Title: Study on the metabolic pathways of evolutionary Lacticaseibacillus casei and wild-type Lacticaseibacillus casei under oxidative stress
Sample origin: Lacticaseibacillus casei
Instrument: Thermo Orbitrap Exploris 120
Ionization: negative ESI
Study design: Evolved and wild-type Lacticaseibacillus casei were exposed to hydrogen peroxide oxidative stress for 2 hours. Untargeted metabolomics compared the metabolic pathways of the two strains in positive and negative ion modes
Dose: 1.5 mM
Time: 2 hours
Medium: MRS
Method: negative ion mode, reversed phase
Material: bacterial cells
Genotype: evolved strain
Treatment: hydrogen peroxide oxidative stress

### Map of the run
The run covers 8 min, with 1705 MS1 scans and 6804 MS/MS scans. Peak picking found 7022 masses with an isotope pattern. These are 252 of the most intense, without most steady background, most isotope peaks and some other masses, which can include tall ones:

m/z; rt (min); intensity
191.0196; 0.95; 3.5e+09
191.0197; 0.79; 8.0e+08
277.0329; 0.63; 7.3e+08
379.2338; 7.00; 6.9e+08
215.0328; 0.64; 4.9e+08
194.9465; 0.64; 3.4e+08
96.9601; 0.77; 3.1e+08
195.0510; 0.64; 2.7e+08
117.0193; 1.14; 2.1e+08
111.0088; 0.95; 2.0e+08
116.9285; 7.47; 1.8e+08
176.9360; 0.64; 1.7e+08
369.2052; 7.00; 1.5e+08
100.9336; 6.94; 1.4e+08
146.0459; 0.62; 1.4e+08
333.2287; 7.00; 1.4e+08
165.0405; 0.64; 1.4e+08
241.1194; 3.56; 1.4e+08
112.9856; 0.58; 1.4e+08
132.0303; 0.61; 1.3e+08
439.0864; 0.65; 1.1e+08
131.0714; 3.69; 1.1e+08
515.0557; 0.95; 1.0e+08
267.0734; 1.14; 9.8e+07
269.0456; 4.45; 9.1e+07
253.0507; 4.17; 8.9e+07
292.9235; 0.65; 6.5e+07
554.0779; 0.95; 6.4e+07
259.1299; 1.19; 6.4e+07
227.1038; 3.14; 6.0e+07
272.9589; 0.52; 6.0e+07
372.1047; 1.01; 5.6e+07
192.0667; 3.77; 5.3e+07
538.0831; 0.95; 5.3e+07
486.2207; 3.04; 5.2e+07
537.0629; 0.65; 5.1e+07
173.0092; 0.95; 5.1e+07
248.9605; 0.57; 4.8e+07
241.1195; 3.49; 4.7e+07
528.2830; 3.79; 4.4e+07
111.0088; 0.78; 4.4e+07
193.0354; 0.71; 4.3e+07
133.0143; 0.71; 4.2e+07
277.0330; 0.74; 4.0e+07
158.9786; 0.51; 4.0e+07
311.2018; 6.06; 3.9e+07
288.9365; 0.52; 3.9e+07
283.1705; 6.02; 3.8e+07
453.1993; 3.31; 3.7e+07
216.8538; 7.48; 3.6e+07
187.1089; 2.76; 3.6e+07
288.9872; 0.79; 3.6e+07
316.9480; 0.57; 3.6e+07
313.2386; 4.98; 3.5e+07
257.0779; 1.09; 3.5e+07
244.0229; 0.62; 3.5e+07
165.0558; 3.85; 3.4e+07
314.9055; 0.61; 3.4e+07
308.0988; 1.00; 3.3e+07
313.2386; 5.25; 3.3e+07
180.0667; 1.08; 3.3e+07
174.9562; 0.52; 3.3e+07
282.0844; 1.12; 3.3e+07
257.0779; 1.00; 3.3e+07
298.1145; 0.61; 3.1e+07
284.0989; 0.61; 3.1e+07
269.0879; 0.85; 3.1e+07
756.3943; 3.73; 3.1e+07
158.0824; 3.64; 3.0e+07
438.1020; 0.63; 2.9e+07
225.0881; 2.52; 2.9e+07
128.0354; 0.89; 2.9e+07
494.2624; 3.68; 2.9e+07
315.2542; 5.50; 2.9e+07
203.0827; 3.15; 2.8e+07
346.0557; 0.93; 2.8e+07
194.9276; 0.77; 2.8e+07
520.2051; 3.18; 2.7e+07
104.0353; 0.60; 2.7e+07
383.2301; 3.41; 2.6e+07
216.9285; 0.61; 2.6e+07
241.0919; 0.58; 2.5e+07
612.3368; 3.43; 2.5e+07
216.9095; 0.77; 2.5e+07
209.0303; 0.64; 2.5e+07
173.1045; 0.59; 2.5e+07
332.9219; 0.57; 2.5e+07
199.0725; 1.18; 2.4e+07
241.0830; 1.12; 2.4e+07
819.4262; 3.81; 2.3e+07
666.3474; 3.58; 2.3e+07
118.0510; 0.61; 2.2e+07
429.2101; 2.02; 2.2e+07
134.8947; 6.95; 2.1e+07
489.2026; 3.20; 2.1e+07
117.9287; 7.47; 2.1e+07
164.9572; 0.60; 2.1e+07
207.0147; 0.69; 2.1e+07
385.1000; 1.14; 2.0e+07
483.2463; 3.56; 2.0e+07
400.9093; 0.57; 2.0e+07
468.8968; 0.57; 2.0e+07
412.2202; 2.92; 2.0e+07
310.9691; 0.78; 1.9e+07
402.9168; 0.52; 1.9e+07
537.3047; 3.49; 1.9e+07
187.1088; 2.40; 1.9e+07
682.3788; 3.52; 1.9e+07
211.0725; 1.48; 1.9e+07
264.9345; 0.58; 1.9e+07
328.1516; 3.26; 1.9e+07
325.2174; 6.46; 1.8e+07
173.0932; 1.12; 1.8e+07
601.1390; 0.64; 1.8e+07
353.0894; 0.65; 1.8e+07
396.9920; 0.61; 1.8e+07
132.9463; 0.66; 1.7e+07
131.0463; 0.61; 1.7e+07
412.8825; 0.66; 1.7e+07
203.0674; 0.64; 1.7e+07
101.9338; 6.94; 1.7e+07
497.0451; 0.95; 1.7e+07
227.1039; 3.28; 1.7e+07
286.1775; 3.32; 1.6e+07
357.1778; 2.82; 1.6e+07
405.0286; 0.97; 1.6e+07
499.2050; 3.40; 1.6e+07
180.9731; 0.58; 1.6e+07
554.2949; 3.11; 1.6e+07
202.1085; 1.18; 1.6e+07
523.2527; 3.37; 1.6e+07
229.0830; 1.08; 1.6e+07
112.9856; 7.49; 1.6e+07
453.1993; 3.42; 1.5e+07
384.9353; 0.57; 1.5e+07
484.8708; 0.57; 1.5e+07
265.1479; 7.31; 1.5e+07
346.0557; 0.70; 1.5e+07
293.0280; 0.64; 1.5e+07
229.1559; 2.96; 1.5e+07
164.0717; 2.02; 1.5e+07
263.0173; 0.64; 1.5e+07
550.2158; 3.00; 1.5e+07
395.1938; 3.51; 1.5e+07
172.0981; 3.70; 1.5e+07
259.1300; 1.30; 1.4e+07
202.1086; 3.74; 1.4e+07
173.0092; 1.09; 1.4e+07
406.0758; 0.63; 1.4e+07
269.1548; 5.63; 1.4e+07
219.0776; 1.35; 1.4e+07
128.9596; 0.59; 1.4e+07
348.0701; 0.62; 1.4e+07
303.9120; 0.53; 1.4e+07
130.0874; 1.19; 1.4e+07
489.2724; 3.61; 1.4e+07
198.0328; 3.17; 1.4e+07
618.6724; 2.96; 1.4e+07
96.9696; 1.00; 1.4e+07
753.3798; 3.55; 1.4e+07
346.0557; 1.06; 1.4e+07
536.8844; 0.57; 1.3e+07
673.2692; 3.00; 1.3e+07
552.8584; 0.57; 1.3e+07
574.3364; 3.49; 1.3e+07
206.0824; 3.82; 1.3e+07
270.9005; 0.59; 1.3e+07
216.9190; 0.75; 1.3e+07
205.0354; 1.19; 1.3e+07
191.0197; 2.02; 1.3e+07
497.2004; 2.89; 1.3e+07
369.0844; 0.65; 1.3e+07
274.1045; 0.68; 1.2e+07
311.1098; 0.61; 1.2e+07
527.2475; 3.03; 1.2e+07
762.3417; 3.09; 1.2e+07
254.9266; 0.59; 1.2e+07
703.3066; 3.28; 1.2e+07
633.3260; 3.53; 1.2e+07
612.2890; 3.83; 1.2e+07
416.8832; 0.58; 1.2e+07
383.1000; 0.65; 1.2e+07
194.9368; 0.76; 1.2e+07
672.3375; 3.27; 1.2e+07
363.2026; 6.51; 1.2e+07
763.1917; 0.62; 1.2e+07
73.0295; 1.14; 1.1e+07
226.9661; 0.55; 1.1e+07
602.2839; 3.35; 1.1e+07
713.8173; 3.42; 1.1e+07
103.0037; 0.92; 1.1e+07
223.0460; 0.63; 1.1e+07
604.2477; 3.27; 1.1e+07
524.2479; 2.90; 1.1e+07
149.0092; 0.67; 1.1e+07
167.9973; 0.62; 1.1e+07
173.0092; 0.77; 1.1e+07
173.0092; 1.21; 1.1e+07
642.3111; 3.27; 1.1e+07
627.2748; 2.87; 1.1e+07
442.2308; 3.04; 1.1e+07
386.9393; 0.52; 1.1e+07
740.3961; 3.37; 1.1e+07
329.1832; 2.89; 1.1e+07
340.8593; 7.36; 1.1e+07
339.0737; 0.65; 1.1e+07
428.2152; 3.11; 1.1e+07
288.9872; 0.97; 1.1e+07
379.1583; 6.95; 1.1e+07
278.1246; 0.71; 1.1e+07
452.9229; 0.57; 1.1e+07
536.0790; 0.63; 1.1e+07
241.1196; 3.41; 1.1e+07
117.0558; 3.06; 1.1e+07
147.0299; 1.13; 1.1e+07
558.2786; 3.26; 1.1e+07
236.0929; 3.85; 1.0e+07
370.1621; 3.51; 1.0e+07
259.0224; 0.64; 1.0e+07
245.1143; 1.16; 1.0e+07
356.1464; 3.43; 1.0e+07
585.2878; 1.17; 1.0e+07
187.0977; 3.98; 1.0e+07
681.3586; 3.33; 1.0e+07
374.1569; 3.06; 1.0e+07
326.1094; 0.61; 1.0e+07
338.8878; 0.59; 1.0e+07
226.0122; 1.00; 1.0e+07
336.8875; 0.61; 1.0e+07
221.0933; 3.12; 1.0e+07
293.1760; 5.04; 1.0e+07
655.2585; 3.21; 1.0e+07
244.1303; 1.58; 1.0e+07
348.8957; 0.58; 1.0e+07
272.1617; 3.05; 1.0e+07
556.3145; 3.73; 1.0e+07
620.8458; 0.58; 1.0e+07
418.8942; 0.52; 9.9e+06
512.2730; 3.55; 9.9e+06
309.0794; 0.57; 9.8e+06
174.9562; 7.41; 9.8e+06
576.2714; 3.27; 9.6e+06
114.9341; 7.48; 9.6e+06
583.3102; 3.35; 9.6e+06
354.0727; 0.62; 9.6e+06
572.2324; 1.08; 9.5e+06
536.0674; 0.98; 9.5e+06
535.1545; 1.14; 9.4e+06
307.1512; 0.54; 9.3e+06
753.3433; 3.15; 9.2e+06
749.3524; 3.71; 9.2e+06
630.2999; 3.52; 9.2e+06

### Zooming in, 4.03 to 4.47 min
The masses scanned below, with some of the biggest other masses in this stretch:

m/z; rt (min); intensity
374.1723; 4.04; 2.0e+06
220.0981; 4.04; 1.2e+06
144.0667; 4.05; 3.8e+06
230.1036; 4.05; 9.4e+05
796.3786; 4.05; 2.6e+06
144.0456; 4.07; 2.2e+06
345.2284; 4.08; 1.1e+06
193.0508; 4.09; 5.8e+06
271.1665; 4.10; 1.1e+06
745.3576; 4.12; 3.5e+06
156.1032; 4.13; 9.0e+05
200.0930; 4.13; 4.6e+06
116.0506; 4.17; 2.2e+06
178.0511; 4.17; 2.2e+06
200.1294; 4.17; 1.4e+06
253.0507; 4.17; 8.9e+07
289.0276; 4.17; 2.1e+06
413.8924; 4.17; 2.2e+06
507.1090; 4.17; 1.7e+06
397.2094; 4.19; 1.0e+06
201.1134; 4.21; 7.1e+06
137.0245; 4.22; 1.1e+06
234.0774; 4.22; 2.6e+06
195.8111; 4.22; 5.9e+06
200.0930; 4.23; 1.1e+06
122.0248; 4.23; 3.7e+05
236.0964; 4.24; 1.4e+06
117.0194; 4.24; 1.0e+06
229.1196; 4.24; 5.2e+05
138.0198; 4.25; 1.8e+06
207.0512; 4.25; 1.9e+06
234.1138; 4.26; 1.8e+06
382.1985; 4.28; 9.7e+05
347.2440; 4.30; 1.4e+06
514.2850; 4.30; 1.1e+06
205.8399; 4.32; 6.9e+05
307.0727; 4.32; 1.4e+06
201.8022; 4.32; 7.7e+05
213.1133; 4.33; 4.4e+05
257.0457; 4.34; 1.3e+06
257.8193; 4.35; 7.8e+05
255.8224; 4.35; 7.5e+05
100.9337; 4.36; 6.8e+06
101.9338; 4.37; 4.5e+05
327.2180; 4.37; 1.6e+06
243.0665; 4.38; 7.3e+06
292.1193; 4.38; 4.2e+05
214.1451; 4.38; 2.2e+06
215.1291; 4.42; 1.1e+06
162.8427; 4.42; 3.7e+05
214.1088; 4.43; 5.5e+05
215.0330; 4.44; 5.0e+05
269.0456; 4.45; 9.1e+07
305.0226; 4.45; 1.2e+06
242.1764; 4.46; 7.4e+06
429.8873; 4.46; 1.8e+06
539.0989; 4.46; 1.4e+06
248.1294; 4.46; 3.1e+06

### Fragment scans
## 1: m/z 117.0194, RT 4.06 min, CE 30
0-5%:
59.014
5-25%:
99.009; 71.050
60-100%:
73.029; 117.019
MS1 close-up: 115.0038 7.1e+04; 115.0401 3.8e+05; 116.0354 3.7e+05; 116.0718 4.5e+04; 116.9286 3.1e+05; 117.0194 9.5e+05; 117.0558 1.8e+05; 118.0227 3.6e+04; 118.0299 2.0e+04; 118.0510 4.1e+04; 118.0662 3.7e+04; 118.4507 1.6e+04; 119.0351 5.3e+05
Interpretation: Ion formula C4H5O4-; adduct and structure open.
Peaks: 117.019 C4H5O4- precursor; 99.009 C4H3O3- (loss of H2O); 73.029 C3H5O2- (loss of CO2); 59.014 C2H3O2- (loss of C2H2O2)

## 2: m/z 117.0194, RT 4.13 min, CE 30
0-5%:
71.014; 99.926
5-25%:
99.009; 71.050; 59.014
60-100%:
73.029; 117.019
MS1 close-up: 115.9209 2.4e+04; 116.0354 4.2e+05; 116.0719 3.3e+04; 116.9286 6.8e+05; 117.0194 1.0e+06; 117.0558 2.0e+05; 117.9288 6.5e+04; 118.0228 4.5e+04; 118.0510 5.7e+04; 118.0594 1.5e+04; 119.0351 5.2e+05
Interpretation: Ion formula C4H5O4-; adduct and structure open.
Peaks: 117.019 C4H5O4- precursor; 99.009 C4H3O3- (loss of H2O); 73.029 C3H5O2- (loss of CO2); 59.014 C2H3O2- (loss of C2H2O2)

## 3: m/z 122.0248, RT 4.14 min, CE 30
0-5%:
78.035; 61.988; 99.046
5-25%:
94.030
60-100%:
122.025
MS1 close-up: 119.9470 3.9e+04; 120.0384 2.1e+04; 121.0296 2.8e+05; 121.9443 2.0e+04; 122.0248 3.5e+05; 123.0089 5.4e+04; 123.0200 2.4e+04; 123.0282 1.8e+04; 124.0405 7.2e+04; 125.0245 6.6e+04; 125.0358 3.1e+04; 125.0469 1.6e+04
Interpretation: Ion formula C6H4NO2-; adduct and structure open. Likely class: Pyridines and derivatives.
Peaks: 122.025 C6H4NO2- precursor; 94.030 C5H4NO- (loss of CO); 78.035 C5H4N- (loss of CO2)

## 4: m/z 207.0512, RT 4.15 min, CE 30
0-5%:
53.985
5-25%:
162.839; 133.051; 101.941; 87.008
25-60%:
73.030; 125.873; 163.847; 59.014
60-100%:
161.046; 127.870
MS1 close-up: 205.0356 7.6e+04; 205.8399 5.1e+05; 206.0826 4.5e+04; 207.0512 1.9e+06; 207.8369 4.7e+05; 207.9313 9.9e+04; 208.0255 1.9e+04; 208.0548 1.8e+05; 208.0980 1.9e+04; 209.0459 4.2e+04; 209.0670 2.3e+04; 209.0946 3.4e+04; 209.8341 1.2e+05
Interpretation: Ion formula C7H11O7-; adduct and structure open.
Peaks: 161.046 C6H9O5- (loss of CH2O2); 133.051 C5H9O4- (loss of C2H2O3); 87.008 C3H3O3-; 73.030 C3H5O2-; 59.014 C2H3O2-

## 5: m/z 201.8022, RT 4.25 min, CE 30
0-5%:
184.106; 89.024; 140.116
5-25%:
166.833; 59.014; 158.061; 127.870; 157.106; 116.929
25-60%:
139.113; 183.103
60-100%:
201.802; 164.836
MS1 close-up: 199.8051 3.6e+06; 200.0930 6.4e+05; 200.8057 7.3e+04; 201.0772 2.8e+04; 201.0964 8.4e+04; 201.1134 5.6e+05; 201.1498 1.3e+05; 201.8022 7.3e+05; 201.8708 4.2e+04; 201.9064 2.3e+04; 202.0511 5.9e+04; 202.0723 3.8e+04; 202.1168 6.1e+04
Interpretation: Likely inorganic or metal-containing ion. A better scan would help confirm this. The spectrum may be mixed.

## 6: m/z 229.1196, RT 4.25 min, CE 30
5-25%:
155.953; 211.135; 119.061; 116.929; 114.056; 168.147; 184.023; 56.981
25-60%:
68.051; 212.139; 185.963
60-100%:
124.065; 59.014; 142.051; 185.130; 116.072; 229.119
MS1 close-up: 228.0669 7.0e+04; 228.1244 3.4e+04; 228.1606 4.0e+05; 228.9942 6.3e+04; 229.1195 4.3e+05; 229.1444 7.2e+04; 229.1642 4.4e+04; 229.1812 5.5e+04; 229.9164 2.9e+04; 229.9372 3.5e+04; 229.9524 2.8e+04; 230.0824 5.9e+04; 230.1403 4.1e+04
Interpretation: Ion C10H17N2O4-, likely [M-H]- of C10H18N2O4; structure open.
Peaks: 229.119 C10H17N2O4- precursor; 185.130 C9H17N2O2- (loss of CO2); 142.051 C6H8NO3- (loss of C4H9NO); 124.065 C6H8N2O-•; 119.061 C7H7N2-; 116.072 C5H10NO2-; 114.056 C5H8NO2-; 68.051 C4H6N-; 59.014 C2H3O2-

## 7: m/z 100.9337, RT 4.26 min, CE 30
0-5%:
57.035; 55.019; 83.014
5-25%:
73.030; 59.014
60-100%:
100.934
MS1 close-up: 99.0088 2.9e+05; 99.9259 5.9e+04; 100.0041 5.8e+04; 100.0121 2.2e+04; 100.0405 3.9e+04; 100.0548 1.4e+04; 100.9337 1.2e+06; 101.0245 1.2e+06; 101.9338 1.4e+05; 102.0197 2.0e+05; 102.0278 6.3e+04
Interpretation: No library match. No formula scored well.

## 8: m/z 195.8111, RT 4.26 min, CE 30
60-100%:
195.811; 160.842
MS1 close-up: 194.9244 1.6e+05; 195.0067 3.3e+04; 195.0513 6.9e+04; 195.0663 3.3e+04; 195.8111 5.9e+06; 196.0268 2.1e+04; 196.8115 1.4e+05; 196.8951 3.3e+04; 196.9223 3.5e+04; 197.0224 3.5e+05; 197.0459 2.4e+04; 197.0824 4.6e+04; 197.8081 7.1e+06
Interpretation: Likely inorganic or metal-containing ion.

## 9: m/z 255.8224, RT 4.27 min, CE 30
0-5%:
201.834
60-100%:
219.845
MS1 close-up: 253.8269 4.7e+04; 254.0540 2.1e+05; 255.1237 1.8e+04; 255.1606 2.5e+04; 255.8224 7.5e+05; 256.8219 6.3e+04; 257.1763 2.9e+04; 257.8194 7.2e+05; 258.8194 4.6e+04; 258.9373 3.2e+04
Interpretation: Likely inorganic or metal-containing ion.

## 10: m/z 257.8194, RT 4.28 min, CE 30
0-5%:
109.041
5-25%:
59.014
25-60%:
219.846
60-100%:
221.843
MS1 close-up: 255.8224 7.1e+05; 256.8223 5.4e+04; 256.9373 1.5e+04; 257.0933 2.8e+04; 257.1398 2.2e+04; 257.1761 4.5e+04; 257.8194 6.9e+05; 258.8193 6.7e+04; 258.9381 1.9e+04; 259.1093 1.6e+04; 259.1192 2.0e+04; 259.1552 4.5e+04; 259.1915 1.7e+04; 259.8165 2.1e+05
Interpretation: Likely inorganic or metal-containing ion.

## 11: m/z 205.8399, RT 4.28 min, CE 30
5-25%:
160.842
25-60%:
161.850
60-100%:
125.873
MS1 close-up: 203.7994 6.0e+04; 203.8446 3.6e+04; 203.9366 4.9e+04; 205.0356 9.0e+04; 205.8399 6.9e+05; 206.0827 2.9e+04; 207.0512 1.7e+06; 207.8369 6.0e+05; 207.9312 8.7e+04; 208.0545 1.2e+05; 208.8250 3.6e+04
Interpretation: Likely inorganic or metal-containing ion.

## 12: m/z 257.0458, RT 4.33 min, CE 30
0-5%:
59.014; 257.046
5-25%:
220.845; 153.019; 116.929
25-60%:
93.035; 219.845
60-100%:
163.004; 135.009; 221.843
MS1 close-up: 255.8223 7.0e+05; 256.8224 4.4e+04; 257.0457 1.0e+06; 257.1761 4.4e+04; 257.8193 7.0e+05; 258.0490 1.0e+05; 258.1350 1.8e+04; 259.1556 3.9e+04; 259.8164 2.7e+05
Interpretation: Ion C14H9O5-, likely [M-H]- of C14H10O5; structure open.
Peaks: 257.046 C14H9O5- precursor; 153.019 C7H5O4-; 93.035 C6H5O-; 59.014 C2H3O2-

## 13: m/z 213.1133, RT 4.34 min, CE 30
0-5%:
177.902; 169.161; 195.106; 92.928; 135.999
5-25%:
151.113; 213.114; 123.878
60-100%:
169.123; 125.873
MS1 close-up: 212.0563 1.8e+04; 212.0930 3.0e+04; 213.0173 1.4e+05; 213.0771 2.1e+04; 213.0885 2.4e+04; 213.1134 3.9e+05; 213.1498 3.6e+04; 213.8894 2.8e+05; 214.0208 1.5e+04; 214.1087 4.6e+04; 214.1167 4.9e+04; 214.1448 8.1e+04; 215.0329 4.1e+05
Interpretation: Ion C11H17O4-, likely [M-H]- of C11H18O4; structure open.
Peaks: 213.114 C11H17O4- precursor; 169.123 C10H17O2- (loss of CO2); 151.113 C10H15O- (loss of CH2O3)

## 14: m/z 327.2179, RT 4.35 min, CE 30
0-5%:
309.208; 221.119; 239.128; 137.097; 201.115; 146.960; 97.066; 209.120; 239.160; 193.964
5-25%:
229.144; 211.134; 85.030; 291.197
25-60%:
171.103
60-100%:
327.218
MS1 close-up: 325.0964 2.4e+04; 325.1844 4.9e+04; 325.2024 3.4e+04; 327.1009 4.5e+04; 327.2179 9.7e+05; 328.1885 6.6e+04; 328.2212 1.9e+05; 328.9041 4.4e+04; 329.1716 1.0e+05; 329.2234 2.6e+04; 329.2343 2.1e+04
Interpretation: Level 3: C18H32O5 | [M-H]- | FA 18:2;O3 or isomer.
Peaks: 327.218 C18H31O5- precursor; 291.197 C18H27O3- (loss of 2 H2O); 239.128 C13H19O4- (loss of C5H12O); 229.144 C12H21O4- (loss of C6H10O); 211.134 C12H19O3-; 171.103 C9H15O3-; 137.097 C9H13O-; 97.066 C6H9O-; 85.030 C4H5O2-

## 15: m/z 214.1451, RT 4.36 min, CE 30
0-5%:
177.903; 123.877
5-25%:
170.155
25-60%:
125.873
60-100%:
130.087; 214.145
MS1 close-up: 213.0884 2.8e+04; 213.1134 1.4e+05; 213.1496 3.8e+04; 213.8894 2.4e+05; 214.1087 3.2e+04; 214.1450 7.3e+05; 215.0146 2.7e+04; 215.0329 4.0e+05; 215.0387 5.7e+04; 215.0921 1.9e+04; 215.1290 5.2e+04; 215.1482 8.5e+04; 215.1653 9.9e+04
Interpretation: Ion C11H20NO3-, likely [M-H]- of C11H21NO3; structure open.
Peaks: 214.145 C11H20NO3- precursor; 170.155 C10H20NO- (loss of CO2); 130.087 C6H12NO2- (loss of C5H8O)
Chance of each structure for C11H21NO3 [M-H]-: 4-methyl-2-(pentanoylamino)pentanoic acid, CCCCC(=O)NC(CC(C)C)C(=O)O (in silico) (8%); 4-methyl-2-(2-methylbutanoylamino)pentanoic acid, CCC(C)C(=O)NC(CC(C)C)C(=O)O (3%); other (89%)

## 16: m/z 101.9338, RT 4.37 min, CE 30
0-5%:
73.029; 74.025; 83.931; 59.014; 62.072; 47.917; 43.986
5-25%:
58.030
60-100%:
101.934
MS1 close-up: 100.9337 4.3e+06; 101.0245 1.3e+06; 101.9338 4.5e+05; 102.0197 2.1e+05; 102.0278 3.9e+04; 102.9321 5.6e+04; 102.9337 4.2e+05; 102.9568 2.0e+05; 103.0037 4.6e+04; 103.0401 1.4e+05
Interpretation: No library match. No formula scored well.

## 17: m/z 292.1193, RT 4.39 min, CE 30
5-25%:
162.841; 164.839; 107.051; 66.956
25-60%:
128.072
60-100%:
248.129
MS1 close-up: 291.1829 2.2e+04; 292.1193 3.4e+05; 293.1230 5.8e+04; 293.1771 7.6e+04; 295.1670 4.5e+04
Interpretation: Ion C15H18NO5-, likely [M-H]- of C15H19NO5; structure open.
Peaks: 248.129 C14H18NO3- (loss of CO2); 128.072 C6H10NO2-; 107.051 C7H7O-

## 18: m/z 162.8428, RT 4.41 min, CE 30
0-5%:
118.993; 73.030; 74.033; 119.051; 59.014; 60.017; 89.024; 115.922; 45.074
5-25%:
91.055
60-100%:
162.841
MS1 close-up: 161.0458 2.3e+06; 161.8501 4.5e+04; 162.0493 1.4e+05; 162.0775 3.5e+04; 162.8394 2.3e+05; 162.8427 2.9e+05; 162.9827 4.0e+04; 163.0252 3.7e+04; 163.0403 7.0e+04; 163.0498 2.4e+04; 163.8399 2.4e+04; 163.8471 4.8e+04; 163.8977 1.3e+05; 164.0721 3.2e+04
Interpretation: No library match. No formula scored well. The spectrum may be mixed.

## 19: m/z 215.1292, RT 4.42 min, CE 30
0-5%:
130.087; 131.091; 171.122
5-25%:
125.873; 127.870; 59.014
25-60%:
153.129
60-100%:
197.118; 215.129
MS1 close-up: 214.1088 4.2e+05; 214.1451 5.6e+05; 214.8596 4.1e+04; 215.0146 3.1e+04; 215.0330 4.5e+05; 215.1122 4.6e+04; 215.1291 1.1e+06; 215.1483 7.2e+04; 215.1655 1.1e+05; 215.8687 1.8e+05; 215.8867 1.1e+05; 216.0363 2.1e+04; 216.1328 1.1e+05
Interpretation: Ion C11H19O4-, likely [M-H]- of C11H20O4; structure open.
Peaks: 215.129 C11H19O4- precursor; 197.118 C11H17O3- (loss of H2O); 153.129 C10H17O- (loss of CH2O3); 59.014 C2H3O2-
Chance of each structure for C11H20O4 [M-H]-: Undecanedioic acid, O=C(O)CCCCCCCCCC(=O)O (25%); 3,3,5,5-tetramethylheptanedioic acid, CC(C)(CC(=O)O)CC(C)(C)CC(=O)O (5%); other (70%)

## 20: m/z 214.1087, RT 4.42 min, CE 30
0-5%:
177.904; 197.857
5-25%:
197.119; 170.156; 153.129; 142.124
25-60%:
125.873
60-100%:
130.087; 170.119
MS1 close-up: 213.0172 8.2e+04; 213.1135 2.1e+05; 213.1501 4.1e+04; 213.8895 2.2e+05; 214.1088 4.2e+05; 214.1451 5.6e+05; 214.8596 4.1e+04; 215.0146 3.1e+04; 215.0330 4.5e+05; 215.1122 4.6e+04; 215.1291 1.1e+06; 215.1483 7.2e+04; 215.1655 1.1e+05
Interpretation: Ion C10H16NO4-, likely [M-H]- of C10H17NO4; structure open.
Peaks: 170.119 C9H16NO2- (loss of CO2); 142.124 C8H16NO- (loss of C2O3); 130.087 C6H12NO2- (loss of C4H4O2)
Chance of each structure for C10H17NO4 [M-H]-: 4-methyl-2-(2-oxobutanoylamino)pentanoic acid, CCC(=O)C(=O)NC(CC(C)C)C(=O)O (30%); 4-methyl-2-(4-oxobutanoylamino)pentanoic acid, CC(C)CC(NC(=O)CCC=O)C(=O)O (8%); CCC(=O)C(=O)NC(C(=O)O)C(C)CC (in silico) (6%); Dihydrokainic acid, CC(C)C1CNC(C(=O)O)C1CC(=O)O (3%); other (53%)

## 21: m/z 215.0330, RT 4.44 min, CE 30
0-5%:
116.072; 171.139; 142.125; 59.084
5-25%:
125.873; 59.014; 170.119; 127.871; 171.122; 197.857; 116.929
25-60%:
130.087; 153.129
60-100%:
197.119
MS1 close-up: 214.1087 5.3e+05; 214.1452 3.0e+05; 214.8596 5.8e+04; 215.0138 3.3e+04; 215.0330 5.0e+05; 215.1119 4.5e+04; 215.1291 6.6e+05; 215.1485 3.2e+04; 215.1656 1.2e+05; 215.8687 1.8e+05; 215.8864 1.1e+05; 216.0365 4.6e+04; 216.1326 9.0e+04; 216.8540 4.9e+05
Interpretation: Ion formula probably C6H12ClO6-. This ion alone may not settle the call. Much of the strong signal is not assigned to this ion. The spectrum may be mixed.

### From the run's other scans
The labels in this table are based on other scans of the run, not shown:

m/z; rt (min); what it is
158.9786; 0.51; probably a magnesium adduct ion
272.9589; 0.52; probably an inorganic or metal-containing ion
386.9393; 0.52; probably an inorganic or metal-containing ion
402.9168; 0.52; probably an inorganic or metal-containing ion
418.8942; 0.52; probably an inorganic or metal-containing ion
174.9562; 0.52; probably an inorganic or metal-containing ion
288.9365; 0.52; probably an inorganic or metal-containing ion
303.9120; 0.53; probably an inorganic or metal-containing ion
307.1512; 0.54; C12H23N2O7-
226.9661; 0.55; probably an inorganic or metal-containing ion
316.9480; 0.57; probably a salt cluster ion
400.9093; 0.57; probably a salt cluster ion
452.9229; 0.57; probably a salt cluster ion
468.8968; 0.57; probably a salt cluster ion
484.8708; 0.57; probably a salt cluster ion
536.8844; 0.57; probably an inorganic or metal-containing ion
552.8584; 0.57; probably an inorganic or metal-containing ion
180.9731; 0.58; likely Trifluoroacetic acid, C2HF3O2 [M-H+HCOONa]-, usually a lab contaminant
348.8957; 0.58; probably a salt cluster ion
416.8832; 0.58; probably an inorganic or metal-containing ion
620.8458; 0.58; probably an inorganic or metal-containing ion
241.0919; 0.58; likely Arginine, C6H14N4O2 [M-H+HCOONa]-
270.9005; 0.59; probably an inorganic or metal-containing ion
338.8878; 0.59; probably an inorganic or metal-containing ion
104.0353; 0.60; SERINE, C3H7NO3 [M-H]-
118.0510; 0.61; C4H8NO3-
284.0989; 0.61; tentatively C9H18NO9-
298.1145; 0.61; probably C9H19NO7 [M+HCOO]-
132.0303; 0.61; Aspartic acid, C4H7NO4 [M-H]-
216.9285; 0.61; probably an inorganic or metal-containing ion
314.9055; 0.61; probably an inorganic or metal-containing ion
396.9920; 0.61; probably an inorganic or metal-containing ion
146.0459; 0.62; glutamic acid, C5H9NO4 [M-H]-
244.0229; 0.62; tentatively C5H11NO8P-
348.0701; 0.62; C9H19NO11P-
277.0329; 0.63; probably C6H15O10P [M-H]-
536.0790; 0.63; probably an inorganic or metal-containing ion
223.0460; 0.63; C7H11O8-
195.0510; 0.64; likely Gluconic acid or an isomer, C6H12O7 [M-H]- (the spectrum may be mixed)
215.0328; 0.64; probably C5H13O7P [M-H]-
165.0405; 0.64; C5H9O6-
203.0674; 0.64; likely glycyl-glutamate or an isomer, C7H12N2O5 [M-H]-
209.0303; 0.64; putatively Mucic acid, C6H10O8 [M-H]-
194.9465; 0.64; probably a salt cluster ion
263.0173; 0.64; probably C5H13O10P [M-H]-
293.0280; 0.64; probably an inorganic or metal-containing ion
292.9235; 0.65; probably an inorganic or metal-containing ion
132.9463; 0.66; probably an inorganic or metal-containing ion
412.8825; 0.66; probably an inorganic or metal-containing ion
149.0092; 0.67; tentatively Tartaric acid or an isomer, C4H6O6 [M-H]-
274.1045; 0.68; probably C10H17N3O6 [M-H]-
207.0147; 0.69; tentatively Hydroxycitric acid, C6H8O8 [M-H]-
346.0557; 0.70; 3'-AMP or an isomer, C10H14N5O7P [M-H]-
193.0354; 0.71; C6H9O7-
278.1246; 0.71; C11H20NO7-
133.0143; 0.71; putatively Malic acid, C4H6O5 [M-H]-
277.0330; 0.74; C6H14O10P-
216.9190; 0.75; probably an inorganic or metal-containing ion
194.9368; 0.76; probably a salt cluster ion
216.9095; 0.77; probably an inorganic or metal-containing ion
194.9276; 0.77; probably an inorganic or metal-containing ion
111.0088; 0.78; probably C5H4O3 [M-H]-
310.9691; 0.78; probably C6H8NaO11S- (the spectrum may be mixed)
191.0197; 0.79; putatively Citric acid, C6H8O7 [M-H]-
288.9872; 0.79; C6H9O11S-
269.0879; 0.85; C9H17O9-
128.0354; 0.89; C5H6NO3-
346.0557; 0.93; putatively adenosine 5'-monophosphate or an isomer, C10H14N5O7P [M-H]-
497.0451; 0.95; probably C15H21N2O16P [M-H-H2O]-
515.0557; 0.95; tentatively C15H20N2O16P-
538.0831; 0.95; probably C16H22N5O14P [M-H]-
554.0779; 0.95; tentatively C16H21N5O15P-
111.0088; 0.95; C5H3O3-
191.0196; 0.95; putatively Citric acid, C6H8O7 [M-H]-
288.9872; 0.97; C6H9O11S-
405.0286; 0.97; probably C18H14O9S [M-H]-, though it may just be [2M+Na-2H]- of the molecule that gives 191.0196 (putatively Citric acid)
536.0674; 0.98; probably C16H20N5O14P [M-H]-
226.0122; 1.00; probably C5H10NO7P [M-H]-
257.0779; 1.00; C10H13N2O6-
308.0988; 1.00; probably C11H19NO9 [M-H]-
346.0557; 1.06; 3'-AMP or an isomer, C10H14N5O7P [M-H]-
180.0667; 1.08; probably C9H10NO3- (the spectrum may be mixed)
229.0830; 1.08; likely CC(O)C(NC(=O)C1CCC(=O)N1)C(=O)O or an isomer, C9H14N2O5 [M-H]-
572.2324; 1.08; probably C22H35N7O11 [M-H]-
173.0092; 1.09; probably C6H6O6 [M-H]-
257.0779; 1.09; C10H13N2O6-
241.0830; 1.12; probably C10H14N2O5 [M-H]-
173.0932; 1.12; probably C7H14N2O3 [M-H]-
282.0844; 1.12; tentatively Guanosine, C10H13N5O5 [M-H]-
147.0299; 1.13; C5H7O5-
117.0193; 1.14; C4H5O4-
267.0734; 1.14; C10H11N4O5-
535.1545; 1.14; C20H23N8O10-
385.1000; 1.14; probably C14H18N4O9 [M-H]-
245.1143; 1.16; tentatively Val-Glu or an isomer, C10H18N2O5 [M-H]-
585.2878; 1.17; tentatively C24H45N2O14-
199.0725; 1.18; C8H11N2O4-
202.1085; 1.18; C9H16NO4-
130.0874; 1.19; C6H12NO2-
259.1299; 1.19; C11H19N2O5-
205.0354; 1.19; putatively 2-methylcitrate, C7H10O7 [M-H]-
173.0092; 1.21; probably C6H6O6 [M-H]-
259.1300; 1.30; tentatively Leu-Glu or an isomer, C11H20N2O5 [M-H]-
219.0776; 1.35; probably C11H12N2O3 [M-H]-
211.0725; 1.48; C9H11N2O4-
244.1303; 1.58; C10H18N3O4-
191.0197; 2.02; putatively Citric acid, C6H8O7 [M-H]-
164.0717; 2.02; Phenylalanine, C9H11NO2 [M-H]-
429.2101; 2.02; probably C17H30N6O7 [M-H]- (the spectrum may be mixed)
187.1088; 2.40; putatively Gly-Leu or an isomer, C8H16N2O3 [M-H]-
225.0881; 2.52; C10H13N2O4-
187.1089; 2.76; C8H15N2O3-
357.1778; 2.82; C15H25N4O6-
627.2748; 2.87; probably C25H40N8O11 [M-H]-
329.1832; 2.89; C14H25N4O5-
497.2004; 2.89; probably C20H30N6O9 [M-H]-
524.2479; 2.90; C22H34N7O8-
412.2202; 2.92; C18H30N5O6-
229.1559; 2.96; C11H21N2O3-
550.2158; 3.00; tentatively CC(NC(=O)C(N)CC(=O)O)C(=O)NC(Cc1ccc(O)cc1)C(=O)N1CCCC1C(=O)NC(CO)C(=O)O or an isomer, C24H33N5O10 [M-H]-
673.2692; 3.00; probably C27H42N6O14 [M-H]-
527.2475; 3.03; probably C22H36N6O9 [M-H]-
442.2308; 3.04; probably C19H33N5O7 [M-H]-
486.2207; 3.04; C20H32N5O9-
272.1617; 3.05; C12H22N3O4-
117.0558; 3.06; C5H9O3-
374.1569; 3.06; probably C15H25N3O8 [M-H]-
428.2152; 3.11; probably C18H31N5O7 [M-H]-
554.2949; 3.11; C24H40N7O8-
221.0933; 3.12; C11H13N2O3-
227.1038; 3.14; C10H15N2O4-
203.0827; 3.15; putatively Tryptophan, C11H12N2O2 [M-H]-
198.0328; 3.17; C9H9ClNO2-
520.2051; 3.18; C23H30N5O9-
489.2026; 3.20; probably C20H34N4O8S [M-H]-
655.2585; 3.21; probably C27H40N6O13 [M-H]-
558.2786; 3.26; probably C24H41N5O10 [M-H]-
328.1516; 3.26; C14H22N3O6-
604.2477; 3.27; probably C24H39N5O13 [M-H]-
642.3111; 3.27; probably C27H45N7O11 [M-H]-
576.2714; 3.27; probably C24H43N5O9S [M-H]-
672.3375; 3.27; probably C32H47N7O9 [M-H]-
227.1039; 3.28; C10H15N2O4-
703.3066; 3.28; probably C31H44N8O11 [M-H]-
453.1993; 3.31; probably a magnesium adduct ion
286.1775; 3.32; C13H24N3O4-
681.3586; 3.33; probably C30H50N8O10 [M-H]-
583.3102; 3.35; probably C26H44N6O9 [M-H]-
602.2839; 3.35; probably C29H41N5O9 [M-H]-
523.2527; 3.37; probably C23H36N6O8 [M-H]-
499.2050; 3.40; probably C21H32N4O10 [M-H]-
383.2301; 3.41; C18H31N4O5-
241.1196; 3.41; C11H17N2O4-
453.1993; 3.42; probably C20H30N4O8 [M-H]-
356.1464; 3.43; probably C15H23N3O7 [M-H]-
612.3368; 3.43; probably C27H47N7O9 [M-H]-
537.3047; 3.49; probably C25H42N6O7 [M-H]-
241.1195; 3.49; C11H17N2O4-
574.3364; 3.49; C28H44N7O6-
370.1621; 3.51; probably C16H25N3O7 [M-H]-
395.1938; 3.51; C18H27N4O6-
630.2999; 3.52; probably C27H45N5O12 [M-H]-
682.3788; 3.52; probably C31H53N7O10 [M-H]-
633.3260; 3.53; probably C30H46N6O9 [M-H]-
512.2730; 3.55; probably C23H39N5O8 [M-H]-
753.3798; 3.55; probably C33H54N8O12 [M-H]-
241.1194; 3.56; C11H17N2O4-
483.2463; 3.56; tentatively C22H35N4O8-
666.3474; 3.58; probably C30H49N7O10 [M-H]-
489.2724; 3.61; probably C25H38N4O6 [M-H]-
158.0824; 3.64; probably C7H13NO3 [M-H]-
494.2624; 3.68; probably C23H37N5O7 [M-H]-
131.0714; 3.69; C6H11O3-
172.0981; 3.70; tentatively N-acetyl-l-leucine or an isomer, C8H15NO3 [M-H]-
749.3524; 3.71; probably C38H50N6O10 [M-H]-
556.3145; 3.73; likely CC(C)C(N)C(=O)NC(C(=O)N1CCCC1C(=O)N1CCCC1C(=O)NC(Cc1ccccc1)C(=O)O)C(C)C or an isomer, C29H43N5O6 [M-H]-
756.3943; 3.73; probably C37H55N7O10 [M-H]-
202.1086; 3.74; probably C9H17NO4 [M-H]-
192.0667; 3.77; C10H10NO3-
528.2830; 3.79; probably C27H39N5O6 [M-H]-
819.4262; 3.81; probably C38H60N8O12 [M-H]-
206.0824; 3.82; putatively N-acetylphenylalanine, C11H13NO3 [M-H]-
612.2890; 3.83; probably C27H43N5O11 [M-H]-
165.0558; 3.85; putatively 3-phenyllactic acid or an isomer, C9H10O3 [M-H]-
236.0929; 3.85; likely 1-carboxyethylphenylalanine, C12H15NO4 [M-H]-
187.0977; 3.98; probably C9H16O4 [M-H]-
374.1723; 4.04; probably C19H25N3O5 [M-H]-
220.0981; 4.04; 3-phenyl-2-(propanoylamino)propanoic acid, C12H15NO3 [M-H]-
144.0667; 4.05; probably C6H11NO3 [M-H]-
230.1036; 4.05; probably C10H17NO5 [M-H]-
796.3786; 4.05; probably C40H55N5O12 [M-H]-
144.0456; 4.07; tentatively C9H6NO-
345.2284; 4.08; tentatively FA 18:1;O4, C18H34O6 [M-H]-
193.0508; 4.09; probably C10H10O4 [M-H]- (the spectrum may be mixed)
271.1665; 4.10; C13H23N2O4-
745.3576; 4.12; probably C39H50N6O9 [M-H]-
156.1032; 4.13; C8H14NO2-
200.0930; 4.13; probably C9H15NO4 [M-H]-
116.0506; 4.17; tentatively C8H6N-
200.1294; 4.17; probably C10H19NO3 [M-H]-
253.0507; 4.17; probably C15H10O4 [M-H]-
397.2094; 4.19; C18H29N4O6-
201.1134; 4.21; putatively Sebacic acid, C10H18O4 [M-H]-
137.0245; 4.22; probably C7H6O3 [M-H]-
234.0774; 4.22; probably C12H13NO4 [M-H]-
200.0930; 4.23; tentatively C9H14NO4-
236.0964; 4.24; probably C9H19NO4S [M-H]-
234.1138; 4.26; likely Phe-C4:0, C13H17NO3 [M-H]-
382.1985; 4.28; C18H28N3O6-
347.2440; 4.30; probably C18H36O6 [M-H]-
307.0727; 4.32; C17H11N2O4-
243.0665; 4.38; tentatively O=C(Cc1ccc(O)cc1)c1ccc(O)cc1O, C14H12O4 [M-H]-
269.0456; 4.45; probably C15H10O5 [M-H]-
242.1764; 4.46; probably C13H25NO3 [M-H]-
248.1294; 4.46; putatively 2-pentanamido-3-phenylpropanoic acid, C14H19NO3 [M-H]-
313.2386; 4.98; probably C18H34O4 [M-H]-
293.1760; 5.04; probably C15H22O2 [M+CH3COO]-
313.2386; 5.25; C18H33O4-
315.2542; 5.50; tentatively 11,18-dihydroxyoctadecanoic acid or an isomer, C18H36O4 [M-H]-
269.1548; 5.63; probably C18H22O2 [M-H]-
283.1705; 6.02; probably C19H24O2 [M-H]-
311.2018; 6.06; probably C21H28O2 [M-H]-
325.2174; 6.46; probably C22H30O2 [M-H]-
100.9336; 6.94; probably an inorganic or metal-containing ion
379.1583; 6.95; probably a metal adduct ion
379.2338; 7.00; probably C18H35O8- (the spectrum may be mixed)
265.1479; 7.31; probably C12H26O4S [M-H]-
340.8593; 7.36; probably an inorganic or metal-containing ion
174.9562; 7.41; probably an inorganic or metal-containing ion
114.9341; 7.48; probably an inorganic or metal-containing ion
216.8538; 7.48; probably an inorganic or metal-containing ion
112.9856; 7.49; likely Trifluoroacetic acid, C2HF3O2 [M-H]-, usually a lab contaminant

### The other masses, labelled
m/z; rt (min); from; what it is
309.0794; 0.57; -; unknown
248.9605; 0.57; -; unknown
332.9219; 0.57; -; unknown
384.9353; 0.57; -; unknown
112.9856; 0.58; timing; probably [M-H]- of the molecule that gives 180.9731 (likely Trifluoroacetic acid), usually a lab contaminant
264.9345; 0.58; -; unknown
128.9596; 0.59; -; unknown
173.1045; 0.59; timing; probably [M-H]- of the molecule that gives 241.0919 (likely Arginine)
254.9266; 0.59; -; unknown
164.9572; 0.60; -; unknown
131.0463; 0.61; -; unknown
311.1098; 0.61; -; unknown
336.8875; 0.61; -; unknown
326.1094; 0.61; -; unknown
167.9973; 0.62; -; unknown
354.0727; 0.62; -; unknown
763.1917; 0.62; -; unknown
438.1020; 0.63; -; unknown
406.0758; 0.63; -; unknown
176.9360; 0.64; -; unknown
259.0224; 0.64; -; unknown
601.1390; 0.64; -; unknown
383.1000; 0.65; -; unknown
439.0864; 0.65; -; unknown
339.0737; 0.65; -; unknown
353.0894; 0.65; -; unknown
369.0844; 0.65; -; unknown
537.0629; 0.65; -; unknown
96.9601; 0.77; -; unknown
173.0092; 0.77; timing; probably [M-H-H2O]- of the molecule that gives 191.0197 (putatively Citric acid)
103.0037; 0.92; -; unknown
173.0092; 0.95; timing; probably [M-H-H2O]- of the molecule that gives 191.0196 (putatively Citric acid)
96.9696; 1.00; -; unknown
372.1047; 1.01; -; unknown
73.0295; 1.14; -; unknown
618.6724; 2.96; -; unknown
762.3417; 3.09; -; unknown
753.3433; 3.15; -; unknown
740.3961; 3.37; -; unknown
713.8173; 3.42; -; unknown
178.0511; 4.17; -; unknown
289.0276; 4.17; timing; probably [M+Cl]- of the molecule that gives 253.0507 (C15H10O4)
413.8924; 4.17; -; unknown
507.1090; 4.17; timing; probably [2M-H]- of the molecule that gives 253.0507 (C15H10O4)
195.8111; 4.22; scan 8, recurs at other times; probably an inorganic or metal-containing ion (perhaps background, or a peak's tail)
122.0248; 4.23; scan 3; C6H4NO2-
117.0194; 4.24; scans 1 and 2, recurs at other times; C4H5O4- (perhaps background, or a peak's tail)
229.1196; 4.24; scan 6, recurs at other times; probably C10H18N2O4 [M-H]- (perhaps background, or a peak's tail)
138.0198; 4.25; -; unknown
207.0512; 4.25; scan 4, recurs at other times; C7H11O7- (perhaps background, or a peak's tail)
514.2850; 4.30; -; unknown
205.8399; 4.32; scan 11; probably an inorganic or metal-containing ion
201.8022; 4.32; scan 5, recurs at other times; probably an inorganic or metal-containing ion (perhaps background, or a peak's tail)
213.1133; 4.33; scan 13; probably C11H18O4 [M-H]-
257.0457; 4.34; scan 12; probably C14H10O5 [M-H]-
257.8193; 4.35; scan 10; probably an inorganic or metal-containing ion
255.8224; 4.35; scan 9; probably an inorganic or metal-containing ion
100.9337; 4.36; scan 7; unknown
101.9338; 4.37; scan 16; unknown
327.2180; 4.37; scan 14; tentatively FA 18:2;O3 or an isomer, C18H32O5 [M-H]-
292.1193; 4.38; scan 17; probably C15H19NO5 [M-H]-
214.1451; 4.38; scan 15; probably C11H21NO3 [M-H]-
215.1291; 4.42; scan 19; probably C11H20O4 [M-H]-
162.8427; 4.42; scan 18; unknown
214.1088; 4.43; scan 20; probably C10H17NO4 [M-H]-
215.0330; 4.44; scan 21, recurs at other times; tentatively C6H12ClO6- (the spectrum may be mixed) (perhaps background, or a peak's tail)
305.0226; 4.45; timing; probably [M+Cl]- of the molecule that gives 269.0456 (C15H10O5)
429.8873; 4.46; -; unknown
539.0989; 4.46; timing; probably [2M-H]- of the molecule that gives 269.0456 (C15H10O5)
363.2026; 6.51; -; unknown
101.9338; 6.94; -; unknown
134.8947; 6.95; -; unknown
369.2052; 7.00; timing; probably [M+Cl]- of the molecule that gives 379.2338 (C17H34O6)
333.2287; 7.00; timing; probably [M-H]- of the molecule that gives 379.2338 (C17H34O6)
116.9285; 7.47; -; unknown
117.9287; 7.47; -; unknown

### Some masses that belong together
- At 0.58 min, 2 masses probably come from one molecule, likely Trifluoroacetic acid (C2HF3O2), usually a lab contaminant: 180.9731 [M-H+HCOONa]- and 112.9856 [M-H]-.
- At 0.58 min, 2 masses probably come from one molecule, likely Arginine (C6H14N4O2): 241.0919 [M-H+HCOONa]- and 173.1045 [M-H]-.
- At 0.79 min, 2 masses probably come from one molecule, putatively Citric acid (C6H8O7): 191.0197 [M-H]- and 173.0092 [M-H-H2O]-.
- At 0.95 min, 2 masses probably come from one molecule, putatively Citric acid (C6H8O7): 191.0196 [M-H]- and 173.0092 [M-H-H2O]-.
- At 4.17 min, 3 masses probably come from one molecule, C15H10O4: 253.0507 [M-H]-, 289.0276 [M+Cl]- and 507.1090 [2M-H]-.
- At 4.45 min, 3 masses probably come from one molecule, C15H10O5: 269.0456 [M-H]-, 305.0226 [M+Cl]- and 539.0989 [2M-H]-.
- At 7.00 min, 3 masses probably come from one molecule, C17H34O6: 379.2338 [M+HCOO]-, 333.2287 [M-H]- and 369.2052 [M+Cl]-.